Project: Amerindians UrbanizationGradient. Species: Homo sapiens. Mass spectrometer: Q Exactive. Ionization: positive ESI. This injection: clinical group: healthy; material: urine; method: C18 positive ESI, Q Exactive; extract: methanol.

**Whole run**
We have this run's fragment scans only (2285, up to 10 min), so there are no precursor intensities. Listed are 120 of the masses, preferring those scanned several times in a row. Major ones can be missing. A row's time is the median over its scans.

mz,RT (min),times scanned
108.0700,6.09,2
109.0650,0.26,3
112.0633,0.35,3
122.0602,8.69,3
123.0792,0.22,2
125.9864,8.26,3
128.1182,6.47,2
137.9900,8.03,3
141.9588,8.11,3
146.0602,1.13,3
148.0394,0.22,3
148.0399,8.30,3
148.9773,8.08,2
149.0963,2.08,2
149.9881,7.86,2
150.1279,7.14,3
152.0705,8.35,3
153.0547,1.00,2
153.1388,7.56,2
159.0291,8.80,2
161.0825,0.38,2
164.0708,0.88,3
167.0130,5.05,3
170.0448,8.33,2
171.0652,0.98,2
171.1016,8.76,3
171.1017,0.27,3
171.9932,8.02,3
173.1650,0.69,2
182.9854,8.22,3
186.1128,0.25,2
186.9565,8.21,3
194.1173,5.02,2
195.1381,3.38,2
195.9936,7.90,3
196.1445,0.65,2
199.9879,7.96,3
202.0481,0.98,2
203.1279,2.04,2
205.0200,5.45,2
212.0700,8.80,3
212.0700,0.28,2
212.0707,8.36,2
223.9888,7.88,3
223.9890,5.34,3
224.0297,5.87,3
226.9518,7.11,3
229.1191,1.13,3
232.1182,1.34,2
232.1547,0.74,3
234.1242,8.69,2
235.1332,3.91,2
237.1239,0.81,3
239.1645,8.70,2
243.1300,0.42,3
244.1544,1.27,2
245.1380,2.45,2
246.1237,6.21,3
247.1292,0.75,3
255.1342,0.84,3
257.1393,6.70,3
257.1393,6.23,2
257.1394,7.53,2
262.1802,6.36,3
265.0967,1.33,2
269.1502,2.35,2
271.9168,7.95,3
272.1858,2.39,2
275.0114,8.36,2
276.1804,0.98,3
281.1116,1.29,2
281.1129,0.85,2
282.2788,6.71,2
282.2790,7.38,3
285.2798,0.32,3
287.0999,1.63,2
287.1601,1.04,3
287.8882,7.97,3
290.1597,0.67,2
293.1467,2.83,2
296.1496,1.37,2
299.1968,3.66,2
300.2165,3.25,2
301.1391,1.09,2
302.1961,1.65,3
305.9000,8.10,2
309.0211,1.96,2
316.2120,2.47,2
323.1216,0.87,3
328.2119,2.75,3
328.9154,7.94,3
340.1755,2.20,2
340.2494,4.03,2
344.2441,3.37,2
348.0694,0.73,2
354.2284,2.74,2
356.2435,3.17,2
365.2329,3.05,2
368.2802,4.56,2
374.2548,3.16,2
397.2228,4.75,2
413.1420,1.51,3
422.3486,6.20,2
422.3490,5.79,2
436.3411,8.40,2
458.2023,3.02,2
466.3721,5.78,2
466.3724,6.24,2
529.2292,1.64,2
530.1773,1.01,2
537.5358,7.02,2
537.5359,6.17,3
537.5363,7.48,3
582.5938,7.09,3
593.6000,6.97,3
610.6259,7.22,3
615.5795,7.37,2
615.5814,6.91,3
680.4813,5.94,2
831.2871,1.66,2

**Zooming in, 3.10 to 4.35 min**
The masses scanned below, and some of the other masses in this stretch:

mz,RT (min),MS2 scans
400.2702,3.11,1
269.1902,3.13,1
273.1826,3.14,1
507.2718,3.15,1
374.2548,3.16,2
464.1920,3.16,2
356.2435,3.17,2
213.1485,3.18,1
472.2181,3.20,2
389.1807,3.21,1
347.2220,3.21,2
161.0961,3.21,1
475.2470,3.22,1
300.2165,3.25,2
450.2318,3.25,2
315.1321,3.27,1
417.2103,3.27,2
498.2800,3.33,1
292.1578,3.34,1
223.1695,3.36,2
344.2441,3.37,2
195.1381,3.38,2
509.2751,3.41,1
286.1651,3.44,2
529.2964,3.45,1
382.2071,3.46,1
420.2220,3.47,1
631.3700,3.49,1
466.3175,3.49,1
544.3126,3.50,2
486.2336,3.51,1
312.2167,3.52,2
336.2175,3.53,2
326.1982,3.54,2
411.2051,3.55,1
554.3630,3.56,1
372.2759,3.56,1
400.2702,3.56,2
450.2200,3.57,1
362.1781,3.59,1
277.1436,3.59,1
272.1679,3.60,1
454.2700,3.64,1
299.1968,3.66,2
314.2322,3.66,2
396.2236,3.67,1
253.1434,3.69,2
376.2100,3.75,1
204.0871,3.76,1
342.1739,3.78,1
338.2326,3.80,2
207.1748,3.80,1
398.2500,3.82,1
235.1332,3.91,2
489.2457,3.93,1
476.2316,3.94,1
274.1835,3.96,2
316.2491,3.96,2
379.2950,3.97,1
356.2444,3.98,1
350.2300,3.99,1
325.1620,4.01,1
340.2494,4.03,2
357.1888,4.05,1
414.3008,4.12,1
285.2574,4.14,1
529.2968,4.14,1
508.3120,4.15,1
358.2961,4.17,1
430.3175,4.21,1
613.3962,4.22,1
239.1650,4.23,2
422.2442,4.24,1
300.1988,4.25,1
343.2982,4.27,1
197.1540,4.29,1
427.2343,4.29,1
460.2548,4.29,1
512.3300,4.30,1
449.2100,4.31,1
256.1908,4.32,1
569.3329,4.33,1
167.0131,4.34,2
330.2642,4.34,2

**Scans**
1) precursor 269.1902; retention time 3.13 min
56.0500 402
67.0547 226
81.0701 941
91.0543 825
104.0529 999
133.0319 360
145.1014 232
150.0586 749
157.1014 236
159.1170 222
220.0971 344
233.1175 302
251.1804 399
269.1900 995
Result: The ion is C19H25O+. May be an in-source fragment.
Fragment ions:
67.0547 = C5H7+
81.0701 = C6H9+
91.0543 = C7H7+
145.1014 = C11H13+
157.1014 = C12H13+
159.1170 = C12H15+
251.1804 = C19H23+ (H2O lost)
269.1900 = precursor

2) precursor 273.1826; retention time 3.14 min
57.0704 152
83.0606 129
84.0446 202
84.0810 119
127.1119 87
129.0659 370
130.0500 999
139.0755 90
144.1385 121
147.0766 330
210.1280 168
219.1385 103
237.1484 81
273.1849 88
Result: Likely N-octanoylglutamine, CCCCCCCC(=O)NC(CCC(N)=O)C(=O)O (C13H24N2O4, [M+H]+). Class: Carboxylic acids and derivatives.
Fragment ions:
57.0704 = C4H9+ from *CCCC
83.0606 = C4H7N2+
84.0446 = C4H6NO+
84.0810 = C5H10N+
127.1119 = C8H15O+ from *C(=O)CCCCCCC
129.0659 = C5H9N2O2+
130.0500 = C5H8NO3+ from *C(CCC(N)=O)C(=O)O
139.0755 = C8H11O2+
144.1385 = C8H18NO+ from *NC(=O)CCCCCCC
147.0766 = C5H11N2O3+ from *NC(CCC(N)=O)C(=O)O
Possible structures for C13H24N2O4 [M+H]+ (probability):
N-octanoylglutamine, CCCCCCCC(=O)NC(CCC(N)=O)C(=O)O 0.72
none of these 0.28

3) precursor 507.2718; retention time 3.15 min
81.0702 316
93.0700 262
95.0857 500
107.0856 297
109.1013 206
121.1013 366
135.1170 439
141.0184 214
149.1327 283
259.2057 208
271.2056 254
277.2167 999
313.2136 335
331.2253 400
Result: Best ion formula, uncertain: C23H43N2O8S+. A better scan would help confirm this.
Fragment ions:
81.0702 = C6H9+
93.0700 = C7H9+
95.0857 = C7H11+
107.0856 = C8H11+
109.1013 = C8H13+
121.1013 = C9H13+
135.1170 = C10H15+
141.0184 = C6H5O4+
149.1327 = C11H17+
259.2057 = C18H27O+
271.2056 = C19H27O+
277.2167 = C18H29O2+
313.2136 = C16H29N2O4+

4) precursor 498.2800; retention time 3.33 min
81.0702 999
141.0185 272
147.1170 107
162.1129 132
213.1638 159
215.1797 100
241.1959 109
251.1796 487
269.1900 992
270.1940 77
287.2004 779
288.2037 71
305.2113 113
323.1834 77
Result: Fragments with one fitting formula: 162.1129 C7H16NO3+, 147.1170 C11H15+, 81.0702 C6H9+. Formula: undetermined. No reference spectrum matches.

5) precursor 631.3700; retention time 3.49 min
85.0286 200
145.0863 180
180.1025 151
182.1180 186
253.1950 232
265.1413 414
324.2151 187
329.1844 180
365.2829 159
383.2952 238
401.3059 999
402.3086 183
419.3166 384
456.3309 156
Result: Ion C32H55O12+, likely [M+H]+ of C32H54O12; structure open. Class: Steroids and steroid derivatives.
Fragment ions:
85.0286 = C4H5O2+
145.0863 = C7H13O3+
253.1950 = C19H25+
401.3059 = C26H41O3+
419.3166 = C26H43O4+

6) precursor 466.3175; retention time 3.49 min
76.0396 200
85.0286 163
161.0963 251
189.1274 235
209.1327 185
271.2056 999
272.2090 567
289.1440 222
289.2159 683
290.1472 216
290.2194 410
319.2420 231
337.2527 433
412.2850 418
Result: Likely glycocholic acid, CC(CCC(=O)NCC(=O)O)C1CCC2C3C(O)CC4CC(O)CCC4(C)C3CC(O)C12C or a close isomer (C26H43NO6, [M+H]+). Class: Steroids and steroid derivatives.
Fragment ions:
76.0396 = C2H6NO2+
85.0286 = C4H5O2+
161.0963 = C11H13O+
189.1274 = C13H17O+
209.1327 = C16H17+
271.2056 = C19H27O+
289.2159 = C19H29O2+
319.2420 = C24H31+
337.2527 = C24H33O+
412.2850 = C26H38NO3+ (3 H2O lost)

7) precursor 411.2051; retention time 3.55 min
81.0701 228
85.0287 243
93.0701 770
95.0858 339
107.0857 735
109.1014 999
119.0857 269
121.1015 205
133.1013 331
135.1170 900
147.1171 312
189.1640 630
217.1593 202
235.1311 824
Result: Fragments with one fitting formula: 147.1171 C11H15+, 135.1170 C10H15+, 133.1013 C10H13+, 121.1015 C9H13+, 119.0857 C9H11+, 109.1014 C8H13+, 107.0857 C8H11+, 95.0858 C7H11+, 93.0701 C7H9+, 85.0287 C4H5O2+, 81.0701 C6H9+. Formula: undetermined. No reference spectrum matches.

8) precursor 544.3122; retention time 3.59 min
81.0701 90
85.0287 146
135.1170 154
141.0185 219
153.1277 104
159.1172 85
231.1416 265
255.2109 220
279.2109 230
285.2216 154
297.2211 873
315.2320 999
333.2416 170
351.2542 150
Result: Ion C27H46NO10+, likely [M+NH4]+ of C27H42O10; structure open. Class: Steroids and steroid derivatives.
Fragment ions:
81.0701 = C6H9+
85.0287 = C4H5O2+
135.1170 = C10H15+
141.0185 = C6H5O4+
153.1277 = C10H17O+
159.1172 = C12H15+
255.2109 = C19H27+
279.2109 = C21H27+
285.2216 = C20H29O+
297.2211 = C21H29O+
315.2320 = C21H31O2+
333.2416 = C21H33O3+
351.2542 = C21H35O4+

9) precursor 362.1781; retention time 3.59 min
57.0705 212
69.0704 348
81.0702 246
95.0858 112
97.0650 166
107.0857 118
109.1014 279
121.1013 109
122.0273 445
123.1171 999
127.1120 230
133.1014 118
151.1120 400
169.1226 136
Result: Fragments with one fitting formula: 169.1226 C10H17O2+, 151.1120 C10H15O+, 133.1014 C10H13+, 127.1120 C8H15O+, 123.1171 C9H15+, 121.1013 C9H13+, 109.1014 C8H13+, 107.0857 C8H11+, 97.0650 C6H9O+, 95.0858 C7H11+, 81.0702 C6H9+, 69.0704 C5H9+, 57.0705 C4H9+. Candidate ion formulas, none certain: C20H28NO3S+ 0.24. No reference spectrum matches.

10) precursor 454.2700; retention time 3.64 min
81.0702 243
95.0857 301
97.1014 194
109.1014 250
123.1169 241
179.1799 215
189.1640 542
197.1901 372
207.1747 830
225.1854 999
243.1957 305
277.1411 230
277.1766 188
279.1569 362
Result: Fragments with one fitting formula: 123.1169 C9H15+, 109.1014 C8H13+, 97.1014 C7H13+, 95.0857 C7H11+, 81.0702 C6H9+. Formula: undetermined. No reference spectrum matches.

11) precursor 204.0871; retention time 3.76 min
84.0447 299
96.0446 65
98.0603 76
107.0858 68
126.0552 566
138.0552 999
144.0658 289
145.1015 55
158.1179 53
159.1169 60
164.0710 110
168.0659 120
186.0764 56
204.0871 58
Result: Likely N-acetylglucosamine, CC(=O)NC1C(O)OC(CO)C(O)C1O or a close isomer (C8H15NO6, [M+H-H2O]+). Class: Organooxygen compounds.
Fragment ions:
84.0447 = C4H6NO+
96.0446 = C5H6NO+
98.0603 = C5H8NO+
126.0552 = C6H8NO2+ (C2H6O3 lost)
138.0552 = C7H8NO2+
144.0658 = C6H10NO3+ (C2H4O2 lost)
168.0659 = C8H10NO3+ (2 H2O lost)
186.0764 = C8H12NO4+ (H2O lost)
204.0871 = precursor
Possible structures for C8H15NO6 [M+H-H2O]+ (probability):
N-acetylglucosamine, CC(=O)NC1C(O)OC(CO)C(O)C1O 0.44
N-Acetyl-D-Mannosamine, CC(=O)NC(C=O)C(O)C(O)C(O)CO 0.05
none of these 0.51

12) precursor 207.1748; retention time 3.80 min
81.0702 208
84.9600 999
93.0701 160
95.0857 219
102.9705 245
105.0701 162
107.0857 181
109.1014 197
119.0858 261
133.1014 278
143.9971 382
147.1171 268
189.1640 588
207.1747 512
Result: The ion is C14H23O+. May be an in-source fragment.
Fragment ions:
81.0702 = C6H9+
93.0701 = C7H9+
95.0857 = C7H11+
105.0701 = C8H9+
107.0857 = C8H11+
109.1014 = C8H13+ (C6H10O lost)
119.0858 = C9H11+ (C5H12O lost)
133.1014 = C10H13+ (C4H10O lost)
147.1171 = C11H15+ (C3H8O lost)
189.1640 = C14H21+ (H2O lost)
207.1747 = precursor

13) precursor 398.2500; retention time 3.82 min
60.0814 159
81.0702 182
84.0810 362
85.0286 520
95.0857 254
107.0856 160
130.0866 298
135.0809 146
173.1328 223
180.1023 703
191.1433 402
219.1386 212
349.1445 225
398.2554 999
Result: Fragments with one fitting formula: 173.1328 C13H17+, 135.0809 C9H11O+, 130.0866 C6H12NO2+, 107.0856 C8H11+, 95.0857 C7H11+, 85.0286 C4H5O2+, 84.0810 C5H10N+, 81.0702 C6H9+, 60.0814 C3H10N+. Formula: undetermined. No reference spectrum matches.

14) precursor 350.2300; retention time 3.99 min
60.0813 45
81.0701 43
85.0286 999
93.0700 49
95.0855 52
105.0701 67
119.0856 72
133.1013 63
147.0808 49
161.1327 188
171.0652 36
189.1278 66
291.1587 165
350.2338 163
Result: Ion C18H33NNaO4+, likely [M+Na]+ of C18H33NO4; structure open. A better scan would help confirm this.
Fragment ions:
60.0813 = C3H10N+
81.0701 = C6H9+
85.0286 = C4H5O2+
93.0700 = C7H9+
95.0855 = C7H11+
105.0701 = C8H9+
119.0856 = C9H11+
133.1013 = C10H13+
147.0808 = C10H11O+
161.1327 = C12H17+
189.1278 = C13H17O+
350.2338 = precursor

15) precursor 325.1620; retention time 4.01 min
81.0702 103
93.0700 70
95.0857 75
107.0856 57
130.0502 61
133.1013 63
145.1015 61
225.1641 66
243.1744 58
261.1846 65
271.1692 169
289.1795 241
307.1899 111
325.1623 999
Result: Best ion formula, uncertain: C15H26NaO6+. Another ion of the same compound would help confirm this.
Fragment ions:
81.0702 = C6H9+
93.0700 = C7H9+
95.0857 = C7H11+
107.0856 = C8H11+
133.1013 = C10H13+
145.1015 = C11H13+
325.1623 = precursor

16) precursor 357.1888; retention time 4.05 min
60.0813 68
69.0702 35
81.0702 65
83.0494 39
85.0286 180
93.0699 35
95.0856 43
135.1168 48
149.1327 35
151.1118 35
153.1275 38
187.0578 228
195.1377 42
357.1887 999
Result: Fragments with one fitting formula: 153.1275 C10H17O+, 151.1118 C10H15O+, 149.1327 C11H17+, 135.1168 C10H15+, 95.0856 C7H11+, 93.0699 C7H9+, 85.0286 C4H5O2+, 83.0494 C5H7O+, 81.0702 C6H9+, 69.0702 C5H9+, 60.0813 C3H10N+. Formula: undetermined. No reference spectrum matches.

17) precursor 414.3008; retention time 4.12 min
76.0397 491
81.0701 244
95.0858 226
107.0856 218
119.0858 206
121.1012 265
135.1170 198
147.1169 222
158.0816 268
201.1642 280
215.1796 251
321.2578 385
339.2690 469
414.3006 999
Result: The ion is C26H40NO3+. Class: Steroids and steroid derivatives.
Fragment ions:
76.0397 = C2H6NO2+
81.0701 = C6H9+
95.0858 = C7H11+
107.0856 = C8H11+
119.0858 = C9H11+
121.1012 = C9H13+
135.1170 = C10H15+
147.1169 = C11H15+
158.0816 = C7H12NO3+
201.1642 = C15H21+
215.1796 = C16H23+
321.2578 = C24H33+ (C2H7NO3 lost)
339.2690 = C24H35O+ (C2H5NO2 lost)
414.3006 = precursor

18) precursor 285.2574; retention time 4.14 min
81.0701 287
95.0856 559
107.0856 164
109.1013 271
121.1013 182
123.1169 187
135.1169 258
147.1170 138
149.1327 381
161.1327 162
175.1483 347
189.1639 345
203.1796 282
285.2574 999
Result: The ion is C21H33+. Class: Steroids and steroid derivatives.
Fragment ions:
81.0701 = C6H9+
95.0856 = C7H11+
107.0856 = C8H11+
109.1013 = C8H13+
121.1013 = C9H13+
123.1169 = C9H15+
135.1169 = C10H15+
147.1170 = C11H15+
149.1327 = C11H17+
161.1327 = C12H17+
175.1483 = C13H19+
189.1639 = C14H21+ (C7H12 lost)
203.1796 = C15H23+ (C6H10 lost)
285.2574 = precursor
Possible structures (probability):
pregnanediol, CC(O)C1CCC2C3CCC4CC(O)CCC4(C)C3CCC12C as [M+H-2H2O]+ 0.46
5alpha-pregnene-3beta-ol, C=CC1CCC2C3CCC4CC(O)CCC4(C)C3CCC12C as [M+H-H2O]+ 0.04
none of these 0.50

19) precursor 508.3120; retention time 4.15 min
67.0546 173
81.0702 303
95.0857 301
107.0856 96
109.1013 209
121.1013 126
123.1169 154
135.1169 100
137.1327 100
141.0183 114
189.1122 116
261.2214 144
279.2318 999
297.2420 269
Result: Ion C24H46NO10+, likely [M+NH4]+ of C24H42O10; structure open. Class: Fatty Acyls.
Fragment ions:
67.0546 = C5H7+
81.0702 = C6H9+
95.0857 = C7H11+
107.0856 = C8H11+
109.1013 = C8H13+
121.1013 = C9H13+
123.1169 = C9H15+
135.1169 = C10H15+
137.1327 = C10H17+
141.0183 = C6H5O4+
189.1122 = C9H17O4+
261.2214 = C18H29O+
279.2318 = C18H31O2+
297.2420 = C18H33O3+
Possible structures for C24H42O10 [M+NH4]+ (probability):
12-Hydroxy-13-O-glucuronoside-octadec-9Z-enoate, CCCCCC(O)C(CC=CCCCCCCCC(=O)O)OC1OC(C(=O)O)C(O)C(O)C1O 0.11
12-O-Glucuronoside-13-hydroxyoctadec-9Z-enoate, CCCCCC(OC1OC(C(=O)O)C(O)C(O)C1O)C(O)CC=CCCCCCCCC(=O)O 0.11
9-Hydroxy-10-O-glucuronoside-12Z-octadecenoate, CCCCCC=CCC(OC1OC(C(=O)O)C(O)C(O)C1O)C(O)CCCCCCCC(=O)O 0.06
10-Hydroxy-octadec-12Z-enoate-9-glucuronide, CCCCCC=CCC(O)C(CCCCCCCC(=O)O)OC1OC(C(=O)O)C(O)C(O)C1O 0.04
none of these 0.68

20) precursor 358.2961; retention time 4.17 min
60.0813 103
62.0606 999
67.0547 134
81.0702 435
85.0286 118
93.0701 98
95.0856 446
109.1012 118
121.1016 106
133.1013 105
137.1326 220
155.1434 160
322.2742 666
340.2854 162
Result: The ion is C20H40NO4+. Class: Organonitrogen compounds.
Fragment ions:
60.0813 = C3H10N+
62.0606 = C2H8NO+
67.0547 = C5H7+
81.0702 = C6H9+
85.0286 = C4H5O2+
93.0701 = C7H9+
95.0856 = C7H11+
109.1012 = C8H13+
121.1016 = C9H13+
133.1013 = C10H13+
137.1326 = C10H17+
155.1434 = C10H19O+
322.2742 = C20H36NO2+ (2 H2O lost)
340.2854 = C20H38NO3+ (H2O lost)

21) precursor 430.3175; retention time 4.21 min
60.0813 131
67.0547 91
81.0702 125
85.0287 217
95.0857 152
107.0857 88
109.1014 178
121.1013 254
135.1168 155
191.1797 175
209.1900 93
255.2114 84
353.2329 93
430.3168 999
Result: [M+H]+ of CAR 16:1;O2, C23H43NO6 (rule-based lipid annotation).
Fragment ions:
60.0813 = C3H10N+
67.0547 = C5H7+
81.0702 = C6H9+
85.0287 = C4H5O2+
95.0857 = C7H11+
107.0857 = C8H11+
109.1014 = C8H13+
121.1013 = C9H13+
135.1168 = C10H15+
191.1797 = C14H23+
209.1900 = C14H25O+
353.2329 = C20H33O5+
430.3168 = precursor

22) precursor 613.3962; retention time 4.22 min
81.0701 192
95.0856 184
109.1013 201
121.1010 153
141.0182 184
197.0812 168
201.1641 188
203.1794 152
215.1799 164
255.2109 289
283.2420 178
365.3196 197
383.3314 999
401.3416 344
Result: Ion C33H57O10+, likely [M+H]+ of C33H56O10; structure open. Class: Steroids and steroid derivatives.
Fragment ions:
81.0701 = C6H9+
95.0856 = C7H11+
109.1013 = C8H13+
121.1010 = C9H13+
141.0182 = C6H5O4+
197.0812 = C10H13O4+
201.1641 = C15H21+
203.1794 = C15H23+
215.1799 = C16H23+
255.2109 = C19H27+
283.2420 = C21H31+
383.3314 = C27H43O+
401.3416 = C27H45O2+

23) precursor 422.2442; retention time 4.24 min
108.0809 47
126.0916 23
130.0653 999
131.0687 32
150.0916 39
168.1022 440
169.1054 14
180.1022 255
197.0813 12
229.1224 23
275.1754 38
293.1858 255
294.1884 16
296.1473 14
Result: Ion C25H32N3O3+, likely [M+H]+ of C25H31N3O3; structure open.
Fragment ions:
108.0809 = C7H10N+
130.0653 = C9H8N+
168.1022 = C9H14NO2+
180.1022 = C10H14NO2+
293.1858 = C16H25N2O3+

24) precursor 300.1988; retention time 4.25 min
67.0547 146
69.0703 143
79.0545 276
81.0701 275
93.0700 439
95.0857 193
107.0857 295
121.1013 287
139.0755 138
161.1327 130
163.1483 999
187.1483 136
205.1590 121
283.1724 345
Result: The ion is C16H30NO2S+.
Fragment ions:
67.0547 = C5H7+
69.0703 = C5H9+
79.0545 = C6H7+
81.0701 = C6H9+
93.0700 = C7H9+
95.0857 = C7H11+
107.0857 = C8H11+
121.1013 = C9H13+
139.0755 = C8H11O2+
161.1327 = C12H17+
163.1483 = C12H19+
187.1483 = C14H19+
205.1590 = C14H21O+
283.1724 = C16H27O2S+ (NH3 lost)

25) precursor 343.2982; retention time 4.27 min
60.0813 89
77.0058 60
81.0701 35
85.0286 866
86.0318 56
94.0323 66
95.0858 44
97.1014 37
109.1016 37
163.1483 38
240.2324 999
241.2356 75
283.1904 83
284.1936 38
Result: [M]+ of C19H39N2O3: Lauramidopropyl betaine, CCCCCCCCCCCC(=O)NCCC[N+](C)(C)CC(=O)[O-], or an isomer much like it. Class: Carboxylic acids and derivatives.
Fragment ions:
60.0813 = C3H10N+
85.0286 = C4H5O2+
95.0858 = C7H11+
240.2324 = C15H30NO+

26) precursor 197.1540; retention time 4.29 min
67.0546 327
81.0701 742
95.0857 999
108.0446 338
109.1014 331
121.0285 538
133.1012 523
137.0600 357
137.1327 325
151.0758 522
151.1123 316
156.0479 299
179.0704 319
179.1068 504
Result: Precursor loses C2H6O to 151.1123, C2H4O2 to 137.1327. Fragments with one fitting formula: 151.1123 C10H15O+, 137.1327 C10H17+, 109.1014 C8H13+, 95.0857 C7H11+, 81.0701 C6H9+, 67.0546 C5H7+. Formula: undetermined. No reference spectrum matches.

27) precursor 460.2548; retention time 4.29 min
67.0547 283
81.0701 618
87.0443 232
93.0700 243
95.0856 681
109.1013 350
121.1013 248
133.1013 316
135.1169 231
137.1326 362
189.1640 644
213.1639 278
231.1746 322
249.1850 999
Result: Ion C22H38NO9+, likely [M+NH4]+ of C22H34O9; structure open.
Fragment ions:
67.0547 = C5H7+
81.0701 = C6H9+
87.0443 = C4H7O2+
93.0700 = C7H9+
95.0856 = C7H11+
109.1013 = C8H13+
121.1013 = C9H13+
133.1013 = C10H13+
135.1169 = C10H15+
137.1326 = C10H17+
189.1640 = C14H21+
213.1639 = C16H21+
231.1746 = C16H23O+
249.1850 = C16H25O2+

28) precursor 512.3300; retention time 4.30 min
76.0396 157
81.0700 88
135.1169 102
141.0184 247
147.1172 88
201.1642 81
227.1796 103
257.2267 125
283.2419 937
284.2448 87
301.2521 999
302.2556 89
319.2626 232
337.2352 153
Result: Fragments with one fitting formula: 147.1172 C11H15+, 135.1169 C10H15+, 81.0700 C6H9+, 76.0396 C2H6NO2+. Formula: undetermined. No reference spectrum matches.

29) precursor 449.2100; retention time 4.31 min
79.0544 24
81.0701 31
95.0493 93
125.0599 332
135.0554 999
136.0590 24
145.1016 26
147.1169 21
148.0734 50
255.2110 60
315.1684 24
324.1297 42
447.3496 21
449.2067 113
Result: Fragments with one fitting formula: 125.0599 C7H9O2+, 95.0493 C6H7O+. Formula: undetermined. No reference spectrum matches.

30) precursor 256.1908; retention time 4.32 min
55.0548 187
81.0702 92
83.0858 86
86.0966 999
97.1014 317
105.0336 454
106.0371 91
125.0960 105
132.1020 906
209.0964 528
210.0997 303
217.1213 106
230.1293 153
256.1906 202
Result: The ion is C14H26NO3+. Class: Carboxylic acids and derivatives.
Fragment ions:
55.0548 = C4H7+
81.0702 = C6H9+
83.0858 = C6H11+
86.0966 = C5H12N+
97.1014 = C7H13+
105.0336 = C7H5O+
125.0960 = C8H13O+
132.1020 = C6H14NO2+
256.1906 = precursor

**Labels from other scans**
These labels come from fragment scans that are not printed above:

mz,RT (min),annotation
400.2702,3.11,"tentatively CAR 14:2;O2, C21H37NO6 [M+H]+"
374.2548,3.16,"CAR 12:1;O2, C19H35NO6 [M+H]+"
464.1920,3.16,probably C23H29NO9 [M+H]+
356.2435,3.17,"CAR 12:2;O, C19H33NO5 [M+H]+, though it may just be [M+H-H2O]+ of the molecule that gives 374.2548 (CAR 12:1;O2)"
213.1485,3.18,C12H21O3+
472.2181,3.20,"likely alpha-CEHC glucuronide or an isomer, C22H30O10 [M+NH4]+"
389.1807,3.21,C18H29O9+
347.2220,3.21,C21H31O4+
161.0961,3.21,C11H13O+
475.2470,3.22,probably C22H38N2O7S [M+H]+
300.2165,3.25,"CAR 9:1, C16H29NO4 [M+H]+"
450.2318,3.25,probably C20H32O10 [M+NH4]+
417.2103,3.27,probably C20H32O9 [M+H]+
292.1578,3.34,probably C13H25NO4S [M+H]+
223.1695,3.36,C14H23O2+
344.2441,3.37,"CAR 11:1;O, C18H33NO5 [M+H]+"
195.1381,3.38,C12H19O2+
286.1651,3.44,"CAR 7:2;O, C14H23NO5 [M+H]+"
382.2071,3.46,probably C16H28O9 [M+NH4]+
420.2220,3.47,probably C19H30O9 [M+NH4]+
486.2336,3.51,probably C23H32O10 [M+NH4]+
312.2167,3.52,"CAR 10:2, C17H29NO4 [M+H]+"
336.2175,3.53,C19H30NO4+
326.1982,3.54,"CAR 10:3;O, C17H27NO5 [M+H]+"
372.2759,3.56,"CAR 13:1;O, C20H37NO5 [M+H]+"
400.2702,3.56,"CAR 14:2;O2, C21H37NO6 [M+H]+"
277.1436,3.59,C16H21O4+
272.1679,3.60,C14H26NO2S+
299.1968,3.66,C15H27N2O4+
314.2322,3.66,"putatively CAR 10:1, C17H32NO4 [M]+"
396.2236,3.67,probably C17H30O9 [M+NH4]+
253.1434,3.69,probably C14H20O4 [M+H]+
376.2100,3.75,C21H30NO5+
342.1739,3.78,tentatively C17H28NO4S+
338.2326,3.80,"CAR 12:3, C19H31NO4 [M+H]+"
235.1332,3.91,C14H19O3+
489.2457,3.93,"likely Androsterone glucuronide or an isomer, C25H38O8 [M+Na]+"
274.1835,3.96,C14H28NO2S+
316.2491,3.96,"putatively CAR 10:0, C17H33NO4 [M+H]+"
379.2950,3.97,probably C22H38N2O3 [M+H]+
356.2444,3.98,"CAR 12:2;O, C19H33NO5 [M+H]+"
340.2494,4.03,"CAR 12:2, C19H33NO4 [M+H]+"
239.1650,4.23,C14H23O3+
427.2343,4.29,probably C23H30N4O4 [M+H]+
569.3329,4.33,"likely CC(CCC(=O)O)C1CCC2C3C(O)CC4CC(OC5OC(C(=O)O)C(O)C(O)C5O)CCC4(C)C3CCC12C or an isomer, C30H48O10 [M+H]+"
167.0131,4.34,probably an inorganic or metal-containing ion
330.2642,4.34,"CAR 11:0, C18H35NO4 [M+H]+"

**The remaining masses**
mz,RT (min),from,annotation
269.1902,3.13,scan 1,C19H25O+
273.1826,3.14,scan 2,"likely N-octanoylglutamine, C13H24N2O4 [M+H]+"
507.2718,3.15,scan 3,tentatively C23H43N2O8S+
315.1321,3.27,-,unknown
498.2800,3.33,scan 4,unknown
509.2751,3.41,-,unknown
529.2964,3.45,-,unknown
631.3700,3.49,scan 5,probably C32H54O12 [M+H]+
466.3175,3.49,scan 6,"likely glycocholic acid or an isomer, C26H43NO6 [M+H]+"
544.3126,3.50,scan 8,probably C27H42O10 [M+NH4]+
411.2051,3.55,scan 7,unknown
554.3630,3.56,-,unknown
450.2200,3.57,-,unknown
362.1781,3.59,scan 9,unknown
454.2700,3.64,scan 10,unknown
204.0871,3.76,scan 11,"likely N-acetylglucosamine or an isomer, C8H15NO6 [M+H-H2O]+"
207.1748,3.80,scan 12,C14H23O+
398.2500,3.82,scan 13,unknown
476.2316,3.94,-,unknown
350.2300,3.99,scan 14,probably C18H33NO4 [M+Na]+
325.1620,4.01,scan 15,tentatively C15H26NaO6+
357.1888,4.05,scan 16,unknown
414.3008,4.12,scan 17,C26H40NO3+
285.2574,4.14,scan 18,C21H33+
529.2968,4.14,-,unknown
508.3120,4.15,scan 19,probably C24H42O10 [M+NH4]+
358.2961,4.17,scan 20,C20H40NO4+
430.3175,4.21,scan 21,"CAR 16:1;O2, C23H43NO6 [M+H]+"
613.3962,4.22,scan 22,probably C33H56O10 [M+H]+
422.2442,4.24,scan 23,probably C25H31N3O3 [M+H]+
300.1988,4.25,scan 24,C16H30NO2S+
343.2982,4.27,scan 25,"Lauramidopropyl betaine or an isomer, C19H39N2O3 [M]+, usually a lab contaminant"
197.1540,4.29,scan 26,unknown
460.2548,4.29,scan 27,probably C22H34O9 [M+NH4]+
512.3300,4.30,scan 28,unknown
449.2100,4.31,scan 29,unknown
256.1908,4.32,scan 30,C14H26NO3+